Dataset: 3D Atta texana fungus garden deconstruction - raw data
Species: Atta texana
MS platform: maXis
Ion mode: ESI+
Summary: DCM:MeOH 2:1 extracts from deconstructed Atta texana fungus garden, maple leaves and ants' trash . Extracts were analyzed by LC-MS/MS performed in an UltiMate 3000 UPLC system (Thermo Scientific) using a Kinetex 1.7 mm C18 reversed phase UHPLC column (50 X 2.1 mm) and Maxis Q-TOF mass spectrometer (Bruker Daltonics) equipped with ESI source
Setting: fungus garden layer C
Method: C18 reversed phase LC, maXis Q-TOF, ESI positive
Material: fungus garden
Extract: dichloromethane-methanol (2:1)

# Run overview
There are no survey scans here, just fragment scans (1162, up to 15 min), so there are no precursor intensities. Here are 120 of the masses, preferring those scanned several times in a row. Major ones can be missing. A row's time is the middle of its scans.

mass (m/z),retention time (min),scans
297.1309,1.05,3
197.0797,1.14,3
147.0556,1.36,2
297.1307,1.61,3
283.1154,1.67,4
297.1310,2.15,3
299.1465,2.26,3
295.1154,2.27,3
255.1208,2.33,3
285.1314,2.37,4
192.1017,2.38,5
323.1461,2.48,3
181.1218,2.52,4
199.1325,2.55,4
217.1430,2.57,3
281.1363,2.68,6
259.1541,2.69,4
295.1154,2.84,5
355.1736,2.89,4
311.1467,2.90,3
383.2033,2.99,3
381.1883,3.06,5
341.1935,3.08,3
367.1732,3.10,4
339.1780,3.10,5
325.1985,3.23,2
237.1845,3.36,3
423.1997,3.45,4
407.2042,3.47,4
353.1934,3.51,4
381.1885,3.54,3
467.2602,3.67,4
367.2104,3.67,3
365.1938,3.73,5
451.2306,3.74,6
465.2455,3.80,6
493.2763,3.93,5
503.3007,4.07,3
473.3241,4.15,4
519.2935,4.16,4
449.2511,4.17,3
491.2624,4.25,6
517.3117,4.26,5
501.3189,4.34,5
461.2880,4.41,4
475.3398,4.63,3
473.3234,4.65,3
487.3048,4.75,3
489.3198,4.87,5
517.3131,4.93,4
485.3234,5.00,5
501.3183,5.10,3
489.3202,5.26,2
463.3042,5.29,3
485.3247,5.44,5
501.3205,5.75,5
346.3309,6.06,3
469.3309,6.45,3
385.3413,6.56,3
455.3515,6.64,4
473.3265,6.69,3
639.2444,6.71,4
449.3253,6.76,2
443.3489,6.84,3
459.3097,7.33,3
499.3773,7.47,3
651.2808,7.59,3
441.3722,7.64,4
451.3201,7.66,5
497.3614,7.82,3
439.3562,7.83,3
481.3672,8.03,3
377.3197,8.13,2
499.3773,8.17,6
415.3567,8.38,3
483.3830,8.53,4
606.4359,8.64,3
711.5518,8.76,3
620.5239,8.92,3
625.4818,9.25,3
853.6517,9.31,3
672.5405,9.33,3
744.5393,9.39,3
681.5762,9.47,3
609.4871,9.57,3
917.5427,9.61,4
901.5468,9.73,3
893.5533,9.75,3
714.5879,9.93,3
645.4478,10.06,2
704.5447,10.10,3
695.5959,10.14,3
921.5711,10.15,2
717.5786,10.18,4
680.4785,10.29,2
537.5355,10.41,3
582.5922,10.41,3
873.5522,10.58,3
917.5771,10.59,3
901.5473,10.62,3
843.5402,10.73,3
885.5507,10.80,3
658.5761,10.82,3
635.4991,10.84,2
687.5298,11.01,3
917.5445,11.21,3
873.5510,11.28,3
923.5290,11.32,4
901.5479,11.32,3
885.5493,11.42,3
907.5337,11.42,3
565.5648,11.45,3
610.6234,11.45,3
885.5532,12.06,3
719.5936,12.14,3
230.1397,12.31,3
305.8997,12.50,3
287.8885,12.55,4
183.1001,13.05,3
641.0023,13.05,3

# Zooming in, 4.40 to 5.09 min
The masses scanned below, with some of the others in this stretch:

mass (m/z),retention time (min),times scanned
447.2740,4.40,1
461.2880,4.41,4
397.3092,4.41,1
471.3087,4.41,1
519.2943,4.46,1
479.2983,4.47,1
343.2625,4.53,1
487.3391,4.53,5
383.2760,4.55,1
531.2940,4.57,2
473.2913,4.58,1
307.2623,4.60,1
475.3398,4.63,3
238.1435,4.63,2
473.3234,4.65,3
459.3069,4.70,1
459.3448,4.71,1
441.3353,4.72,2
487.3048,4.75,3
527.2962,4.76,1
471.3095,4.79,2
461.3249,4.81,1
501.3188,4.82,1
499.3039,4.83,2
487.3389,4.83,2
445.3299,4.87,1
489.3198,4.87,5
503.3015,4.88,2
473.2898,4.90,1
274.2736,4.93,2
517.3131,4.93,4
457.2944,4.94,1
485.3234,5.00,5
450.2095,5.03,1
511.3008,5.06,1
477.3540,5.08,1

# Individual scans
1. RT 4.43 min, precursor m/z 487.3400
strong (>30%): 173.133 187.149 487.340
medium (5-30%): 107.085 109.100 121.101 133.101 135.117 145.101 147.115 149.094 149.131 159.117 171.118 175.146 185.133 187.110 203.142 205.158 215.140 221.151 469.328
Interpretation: Composition C30H47O5+; not identified further. This scan alone may not settle the call.
Assigned peaks:
  107.085 C8H11+
  135.117 C10H15+
  159.117 C12H15+
  173.133 C13H17+
  185.133 C14H17+
  205.158 C14H21O+
  487.340 C30H47O5+ (precursor)

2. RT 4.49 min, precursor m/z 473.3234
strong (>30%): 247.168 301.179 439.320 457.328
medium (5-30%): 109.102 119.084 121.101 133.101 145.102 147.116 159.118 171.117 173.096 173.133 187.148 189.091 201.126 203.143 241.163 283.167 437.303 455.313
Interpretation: Best ion formula, uncertain: C29H45O5+. This scan alone may not settle the call.

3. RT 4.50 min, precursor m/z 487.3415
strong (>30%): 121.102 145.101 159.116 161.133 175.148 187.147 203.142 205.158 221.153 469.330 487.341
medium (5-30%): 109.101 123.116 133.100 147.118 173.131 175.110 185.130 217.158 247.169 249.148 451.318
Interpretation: Best ion formula, uncertain: C30H47O5+.
Assigned peaks:
  109.101 C8H13+
  123.116 C9H15+
  147.118 C11H15+
  159.116 C12H15+
  161.133 C12H17+
  175.148 C13H19+
  187.147 C14H19+
  203.142 C14H19O+
  205.158 C14H21O+
  217.158 C15H21O+
  221.153 C14H21O2+
  247.169 C16H23O2+
  249.148 C15H21O3+
  469.330 C30H45O4+ (loss of H2O)
  487.341 C30H47O5+ (precursor)

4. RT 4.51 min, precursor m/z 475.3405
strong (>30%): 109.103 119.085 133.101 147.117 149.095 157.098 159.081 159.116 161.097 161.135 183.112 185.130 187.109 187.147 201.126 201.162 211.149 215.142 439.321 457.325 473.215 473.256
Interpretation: Composition C29H47O5+; not identified further.

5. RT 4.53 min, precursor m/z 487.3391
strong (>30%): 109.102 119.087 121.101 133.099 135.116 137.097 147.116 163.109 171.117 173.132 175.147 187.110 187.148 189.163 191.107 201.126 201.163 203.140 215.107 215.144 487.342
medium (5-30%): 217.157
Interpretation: Composition C30H47O5+; not identified further. This scan alone may not settle the call.

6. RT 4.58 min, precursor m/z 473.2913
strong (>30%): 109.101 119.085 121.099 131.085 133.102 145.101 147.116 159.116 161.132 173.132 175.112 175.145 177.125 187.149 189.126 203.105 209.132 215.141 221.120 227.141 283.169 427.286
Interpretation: Best ion formula, uncertain: C28H41O6+. This scan alone may not settle the call.
Assigned peaks:
  109.101 C8H13+
  119.085 C9H11+
  131.085 C10H11+
  147.116 C11H15+
  159.116 C12H15+
  161.132 C12H17+
  173.132 C13H17+
  175.112 C12H15O+
  203.105 C13H15O2+
  209.132 C16H17+
  283.169 C19H23O2+ (loss of C9H18O4)
  427.286 C27H39O4+ (loss of CH2O2)

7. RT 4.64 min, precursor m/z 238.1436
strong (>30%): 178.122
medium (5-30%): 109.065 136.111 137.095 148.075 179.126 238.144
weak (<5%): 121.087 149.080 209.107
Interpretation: Likely formula C13H19NO3 ([M+H]+, ion C13H20NO3+).
Assigned peaks:
  109.065 C7H9O+ (loss of C6H11NO2)
  136.111 C9H14N+ (loss of C4H6O3)
  148.075 C9H10NO+ (loss of C4H10O2)
  178.122 C11H16NO+ (loss of C2H4O2)
  238.144 C13H20NO3+ (precursor)

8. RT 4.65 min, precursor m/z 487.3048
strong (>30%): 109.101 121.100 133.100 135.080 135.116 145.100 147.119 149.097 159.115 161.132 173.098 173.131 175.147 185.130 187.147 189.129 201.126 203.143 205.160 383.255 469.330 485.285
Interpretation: Composition C29H43O6+; not identified further.

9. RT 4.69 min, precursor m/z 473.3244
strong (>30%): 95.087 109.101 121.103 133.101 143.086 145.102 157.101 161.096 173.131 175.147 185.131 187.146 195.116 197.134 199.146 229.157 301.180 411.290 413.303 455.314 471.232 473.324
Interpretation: Best ion formula, uncertain: C29H45O5+.
Assigned peaks:
  109.101 C8H13+
  143.086 C11H11+
  157.101 C12H13+
  161.096 C11H13O+
  175.147 C13H19+
  301.180 C19H25O3+ (loss of C10H20O2)
  411.290 C27H39O3+ (loss of C2H6O2)
  413.303 C27H41O3+ (loss of C2H4O2)
  455.314 C29H43O4+ (loss of H2O)
  473.324 C29H45O5+ (precursor)
Candidates for C29H44O5 [M+H]+, with the chance of each:
  Hecogenin acetate, CC(=O)OC1CCC2(C)C(CCC3C2CC(=O)C2(C)C3CC3OC4(CCC(C)CO4)C(C)C32)C1 (34%)
  something else (66%)

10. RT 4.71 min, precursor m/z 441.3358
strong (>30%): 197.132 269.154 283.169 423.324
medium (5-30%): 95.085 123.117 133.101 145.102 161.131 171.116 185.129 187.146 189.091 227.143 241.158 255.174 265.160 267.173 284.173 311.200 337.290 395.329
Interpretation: Composition C29H45O3+; not identified further.
Assigned peaks:
  95.085 C7H11+
  123.117 C9H15+
  171.116 C13H15+
  189.091 C12H13O2+
  197.132 C15H17+
  227.143 C16H19O+
  241.158 C17H21O+
  255.174 C18H23O+ (loss of C11H22O2)
  267.173 C19H23O+ (loss of C10H22O2)
  269.154 C18H21O2+ (loss of C11H24O)
  283.169 C19H23O2+ (loss of C10H22O)
  311.200 C21H27O2+ (loss of C8H18O)
  337.290 C25H37+ (loss of C4H8O3)
  395.329 C28H43O+ (loss of CH2O2)
  423.324 C29H43O2+ (loss of H2O)

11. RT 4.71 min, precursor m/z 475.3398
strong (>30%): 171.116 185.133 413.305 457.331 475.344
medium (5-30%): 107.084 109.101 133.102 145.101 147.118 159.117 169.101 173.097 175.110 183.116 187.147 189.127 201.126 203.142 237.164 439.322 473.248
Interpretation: Best ion formula, uncertain: C29H47O5+.
Assigned peaks:
  109.101 C8H13+
  159.117 C12H15+
  169.101 C13H13+
  173.097 C12H13O+
  183.116 C14H15+
  185.133 C14H17+
  189.127 C13H17O+
  203.142 C14H19O+
  237.164 C18H21+
  413.305 C27H41O3+ (loss of C2H6O2)
  439.322 C29H43O3+ (loss of 2 H2O)
  457.331 C29H45O4+ (loss of H2O)
  475.344 C29H47O5+ (precursor)

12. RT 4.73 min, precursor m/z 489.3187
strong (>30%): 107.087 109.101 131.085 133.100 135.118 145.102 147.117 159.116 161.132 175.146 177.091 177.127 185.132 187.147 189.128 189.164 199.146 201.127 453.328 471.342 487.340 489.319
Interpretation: Best ion formula, uncertain: C29H45O6+. This scan alone may not settle the call.
Assigned peaks:
  109.101 C8H13+
  131.085 C10H11+
  147.117 C11H15+
  159.116 C12H15+
  161.132 C12H17+
  177.091 C11H13O2+
  177.127 C12H17O+
  185.132 C14H17+
  187.147 C14H19+
  189.128 C13H17O+
  189.164 C14H21+
  201.127 C14H17O+
  489.319 C29H45O6+ (precursor)

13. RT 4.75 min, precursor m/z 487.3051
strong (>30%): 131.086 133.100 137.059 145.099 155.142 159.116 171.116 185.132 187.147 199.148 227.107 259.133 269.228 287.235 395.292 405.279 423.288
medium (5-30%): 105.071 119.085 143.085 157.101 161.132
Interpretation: Composition C29H43O6+; not identified further.
Assigned peaks:
  119.085 C9H11+
  131.086 C10H11+
  137.059 C8H9O2+
  143.085 C11H11+
  155.142 C10H19O+
  157.101 C12H13+
  159.116 C12H15+
  161.132 C12H17+
  171.116 C13H15+
  185.132 C14H17+
  187.147 C14H19+
  199.148 C15H19+
  227.107 C15H15O2+
  259.133 C16H19O3+
  395.292 C27H39O2+ (loss of C2H4O4)
  405.279 C28H37O2+
  423.288 C28H39O3+ (loss of CH2O2 + H2O)

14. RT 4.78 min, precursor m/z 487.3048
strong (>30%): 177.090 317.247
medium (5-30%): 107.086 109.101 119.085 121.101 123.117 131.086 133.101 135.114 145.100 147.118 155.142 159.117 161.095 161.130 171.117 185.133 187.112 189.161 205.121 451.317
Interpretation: Composition C29H43O6+; not identified further. This scan alone may not settle the call.
Assigned peaks:
  107.086 C8H11+
  109.101 C8H13+
  119.085 C9H11+
  123.117 C9H15+
  131.086 C10H11+
  159.117 C12H15+
  161.095 C11H13O+
  171.117 C13H15+
  177.090 C11H13O2+
  185.133 C14H17+
  187.112 C13H15O+
  205.121 C13H17O2+
  317.247 C21H33O2+ (loss of C8H10O4)

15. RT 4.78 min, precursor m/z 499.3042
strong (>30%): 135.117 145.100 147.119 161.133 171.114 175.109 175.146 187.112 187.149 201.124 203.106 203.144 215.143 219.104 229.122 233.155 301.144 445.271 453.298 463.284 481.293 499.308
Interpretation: Composition C30H43O6+; not identified further.
Assigned peaks:
  135.117 C10H15+
  161.133 C12H17+
  187.112 C13H15O+
  203.106 C13H15O2+
  203.144 C14H19O+
  215.143 C15H19O+
  229.122 C15H17O2+
  233.155 C15H21O2+
  301.144 C18H21O4+ (loss of C12H22O2)
  453.298 C29H41O4+ (loss of CH2O2)
  463.284 C30H39O4+ (loss of 2 H2O)
  481.293 C30H41O5+ (loss of H2O)
  499.308 C30H43O6+ (precursor)

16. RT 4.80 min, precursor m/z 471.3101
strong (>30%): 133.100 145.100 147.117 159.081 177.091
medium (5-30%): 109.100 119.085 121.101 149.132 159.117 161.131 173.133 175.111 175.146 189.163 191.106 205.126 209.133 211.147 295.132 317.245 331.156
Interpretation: Best ion formula, uncertain: C29H43O5+.
Assigned peaks:
  119.085 C9H11+
  147.117 C11H15+
  149.132 C11H17+
  159.081 C11H11O+
  159.117 C12H15+
  173.133 C13H17+
  175.111 C12H15O+
  177.091 C11H13O2+
  189.163 C14H21+
  191.106 C12H15O2+
  209.133 C16H17+

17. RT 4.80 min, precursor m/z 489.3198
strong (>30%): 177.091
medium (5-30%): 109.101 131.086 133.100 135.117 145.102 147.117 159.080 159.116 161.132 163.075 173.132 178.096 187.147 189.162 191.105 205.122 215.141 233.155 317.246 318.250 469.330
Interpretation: Best ion formula, uncertain: C29H45O6+.
Assigned peaks:
  109.101 C8H13+
  131.086 C10H11+
  135.117 C10H15+
  147.117 C11H15+
  159.080 C11H11O+
  159.116 C12H15+
  161.132 C12H17+
  163.075 C10H11O2+
  173.132 C13H17+
  177.091 C11H13O2+
  205.122 C13H17O2+
  317.246 C21H33O2+ (loss of C8H12O4)

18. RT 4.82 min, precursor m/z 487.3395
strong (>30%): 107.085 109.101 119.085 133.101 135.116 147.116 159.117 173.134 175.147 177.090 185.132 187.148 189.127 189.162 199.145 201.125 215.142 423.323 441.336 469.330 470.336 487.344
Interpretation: Best ion formula, uncertain: C30H47O5+.
Assigned peaks:
  107.085 C8H11+
  109.101 C8H13+
  119.085 C9H11+
  147.116 C11H15+
  159.117 C12H15+
  175.147 C13H19+
  177.090 C11H13O2+
  185.132 C14H17+
  187.148 C14H19+
  189.127 C13H17O+
  215.142 C15H19O+
  441.336 C29H45O3+ (loss of CH2O2)
  469.330 C30H45O4+ (loss of H2O)
  487.344 C30H47O5+ (precursor)

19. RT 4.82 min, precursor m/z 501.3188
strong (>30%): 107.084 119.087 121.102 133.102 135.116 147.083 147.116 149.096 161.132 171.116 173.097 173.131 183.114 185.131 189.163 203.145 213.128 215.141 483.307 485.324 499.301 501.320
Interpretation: Composition C30H45O6+; not identified further. This scan alone may not settle the call.

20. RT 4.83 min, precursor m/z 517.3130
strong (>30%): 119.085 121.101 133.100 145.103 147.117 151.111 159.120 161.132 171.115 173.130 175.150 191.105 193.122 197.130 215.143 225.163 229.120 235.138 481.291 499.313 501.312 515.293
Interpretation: Best ion formula, uncertain: C28H46NaO7+. This scan alone may not settle the call.
Assigned peaks:
  119.085 C9H11+
  147.117 C11H15+
  151.111 C10H15O+
  161.132 C12H17+
  193.122 C12H17O2+
  215.143 C15H19O+
  225.163 C17H21+
  229.120 C13H18NaO2+

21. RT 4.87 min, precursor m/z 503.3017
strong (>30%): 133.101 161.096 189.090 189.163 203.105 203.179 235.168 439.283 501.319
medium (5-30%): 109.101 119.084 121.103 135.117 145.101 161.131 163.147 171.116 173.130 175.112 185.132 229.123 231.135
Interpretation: Likely formula C29H42O7 ([M+H]+, ion C29H43O7+). This scan alone may not settle the call.
Assigned peaks:
  109.101 C8H13+
  119.084 C9H11+
  135.117 C10H15+
  161.096 C11H13O+
  171.116 C13H15+
  175.112 C12H15O+
  185.132 C14H17+
  189.090 C12H13O2+
  189.163 C14H21+
  203.179 C15H23+
  229.123 C15H17O2+
  235.168 C15H23O2+
  439.283 C28H39O4+ (loss of CH2O2 + H2O)

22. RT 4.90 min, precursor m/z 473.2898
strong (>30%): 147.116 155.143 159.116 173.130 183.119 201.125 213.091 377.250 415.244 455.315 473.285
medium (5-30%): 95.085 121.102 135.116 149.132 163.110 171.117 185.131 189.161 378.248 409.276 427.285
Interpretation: Neutral losses: CH2O2 to 427.285. Fragments with one fitting formula: 171.117 C13H15+, 159.116 C12H15+, 149.132 C11H17+, 135.116 C10H15+, 95.085 C7H11+. No formula scored well. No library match.

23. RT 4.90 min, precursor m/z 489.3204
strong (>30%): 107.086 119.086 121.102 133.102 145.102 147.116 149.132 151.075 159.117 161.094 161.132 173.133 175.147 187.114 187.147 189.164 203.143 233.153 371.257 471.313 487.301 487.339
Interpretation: Composition C29H45O6+; not identified further.
Assigned peaks:
  107.086 C8H11+
  147.116 C11H15+
  149.132 C11H17+
  151.075 C9H11O2+
  159.117 C12H15+
  161.132 C12H17+
  173.133 C13H17+
  189.164 C14H21+
  203.143 C14H19O+
  233.153 C15H21O2+
  371.257 C24H35O3+ (loss of C5H10O3)
  471.313 C29H43O5+ (loss of H2O)

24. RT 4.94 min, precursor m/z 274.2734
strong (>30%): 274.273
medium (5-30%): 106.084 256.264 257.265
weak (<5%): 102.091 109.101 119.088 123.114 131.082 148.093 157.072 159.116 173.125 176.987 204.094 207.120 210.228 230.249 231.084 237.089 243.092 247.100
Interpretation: Composition C16H36NO2+; not identified further.

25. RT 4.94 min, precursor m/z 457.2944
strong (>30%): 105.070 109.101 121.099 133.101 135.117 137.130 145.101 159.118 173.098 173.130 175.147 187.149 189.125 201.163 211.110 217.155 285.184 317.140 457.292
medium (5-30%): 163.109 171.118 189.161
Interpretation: Composition C28H41O5+; not identified further.

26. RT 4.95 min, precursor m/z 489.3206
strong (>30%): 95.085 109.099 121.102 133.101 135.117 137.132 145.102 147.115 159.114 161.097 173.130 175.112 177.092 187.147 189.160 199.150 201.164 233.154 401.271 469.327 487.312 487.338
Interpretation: Best ion formula, uncertain: C29H45O6+.
Assigned peaks:
  95.085 C7H11+
  135.117 C10H15+
  137.132 C10H17+
  161.097 C11H13O+
  175.112 C12H15O+
  201.164 C15H21+
  233.154 C15H21O2+
Candidates for C29H44O6 [M+H]+, with the chance of each:
  CC(=O)OC1CC(=O)OC(C)(C)C2CCC3(C)C(CCC4C(C5(C)CCC(=O)O5)CCC43C)C12C (28%)
  something else (72%)

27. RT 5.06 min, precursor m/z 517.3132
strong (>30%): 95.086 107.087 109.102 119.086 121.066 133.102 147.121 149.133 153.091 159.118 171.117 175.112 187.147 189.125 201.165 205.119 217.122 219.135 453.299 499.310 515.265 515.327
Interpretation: Best ion formula, uncertain: C30H45O7+. This scan alone may not settle the call.

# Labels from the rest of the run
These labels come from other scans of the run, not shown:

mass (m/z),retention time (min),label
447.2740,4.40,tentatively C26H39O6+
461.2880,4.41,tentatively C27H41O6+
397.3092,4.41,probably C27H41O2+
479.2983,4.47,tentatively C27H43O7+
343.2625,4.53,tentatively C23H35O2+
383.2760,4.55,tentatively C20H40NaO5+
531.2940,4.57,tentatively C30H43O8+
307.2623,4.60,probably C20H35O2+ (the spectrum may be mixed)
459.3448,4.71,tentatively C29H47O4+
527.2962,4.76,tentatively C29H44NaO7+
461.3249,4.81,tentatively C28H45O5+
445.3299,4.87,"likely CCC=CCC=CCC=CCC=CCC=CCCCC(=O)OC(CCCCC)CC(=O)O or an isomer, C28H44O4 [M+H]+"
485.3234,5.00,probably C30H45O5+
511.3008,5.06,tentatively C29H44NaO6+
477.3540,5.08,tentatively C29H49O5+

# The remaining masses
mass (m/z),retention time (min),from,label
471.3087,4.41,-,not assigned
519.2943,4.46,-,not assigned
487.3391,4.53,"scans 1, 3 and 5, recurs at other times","probably C30H47O5+ (perhaps background, or a peak's tail)"
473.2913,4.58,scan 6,tentatively C28H41O6+
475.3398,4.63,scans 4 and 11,probably C29H47O5+
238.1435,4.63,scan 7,probably C13H19NO3 [M+H]+
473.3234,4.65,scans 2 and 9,tentatively C29H45O5+
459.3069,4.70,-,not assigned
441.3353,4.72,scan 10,C29H45O3+
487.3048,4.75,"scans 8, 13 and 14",probably C29H43O6+
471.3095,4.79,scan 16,tentatively C29H43O5+
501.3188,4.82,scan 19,probably C30H45O6+
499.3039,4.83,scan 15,C30H43O6+
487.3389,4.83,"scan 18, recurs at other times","tentatively C30H47O5+ (perhaps background, or a peak's tail)"
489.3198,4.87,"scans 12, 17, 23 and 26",tentatively C29H45O6+
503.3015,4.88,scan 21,probably C29H42O7 [M+H]+
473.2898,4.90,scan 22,not assigned
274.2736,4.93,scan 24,probably C16H36NO2+
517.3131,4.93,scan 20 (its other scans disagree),tentatively C28H46NaO7+
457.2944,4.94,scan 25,probably C28H41O5+
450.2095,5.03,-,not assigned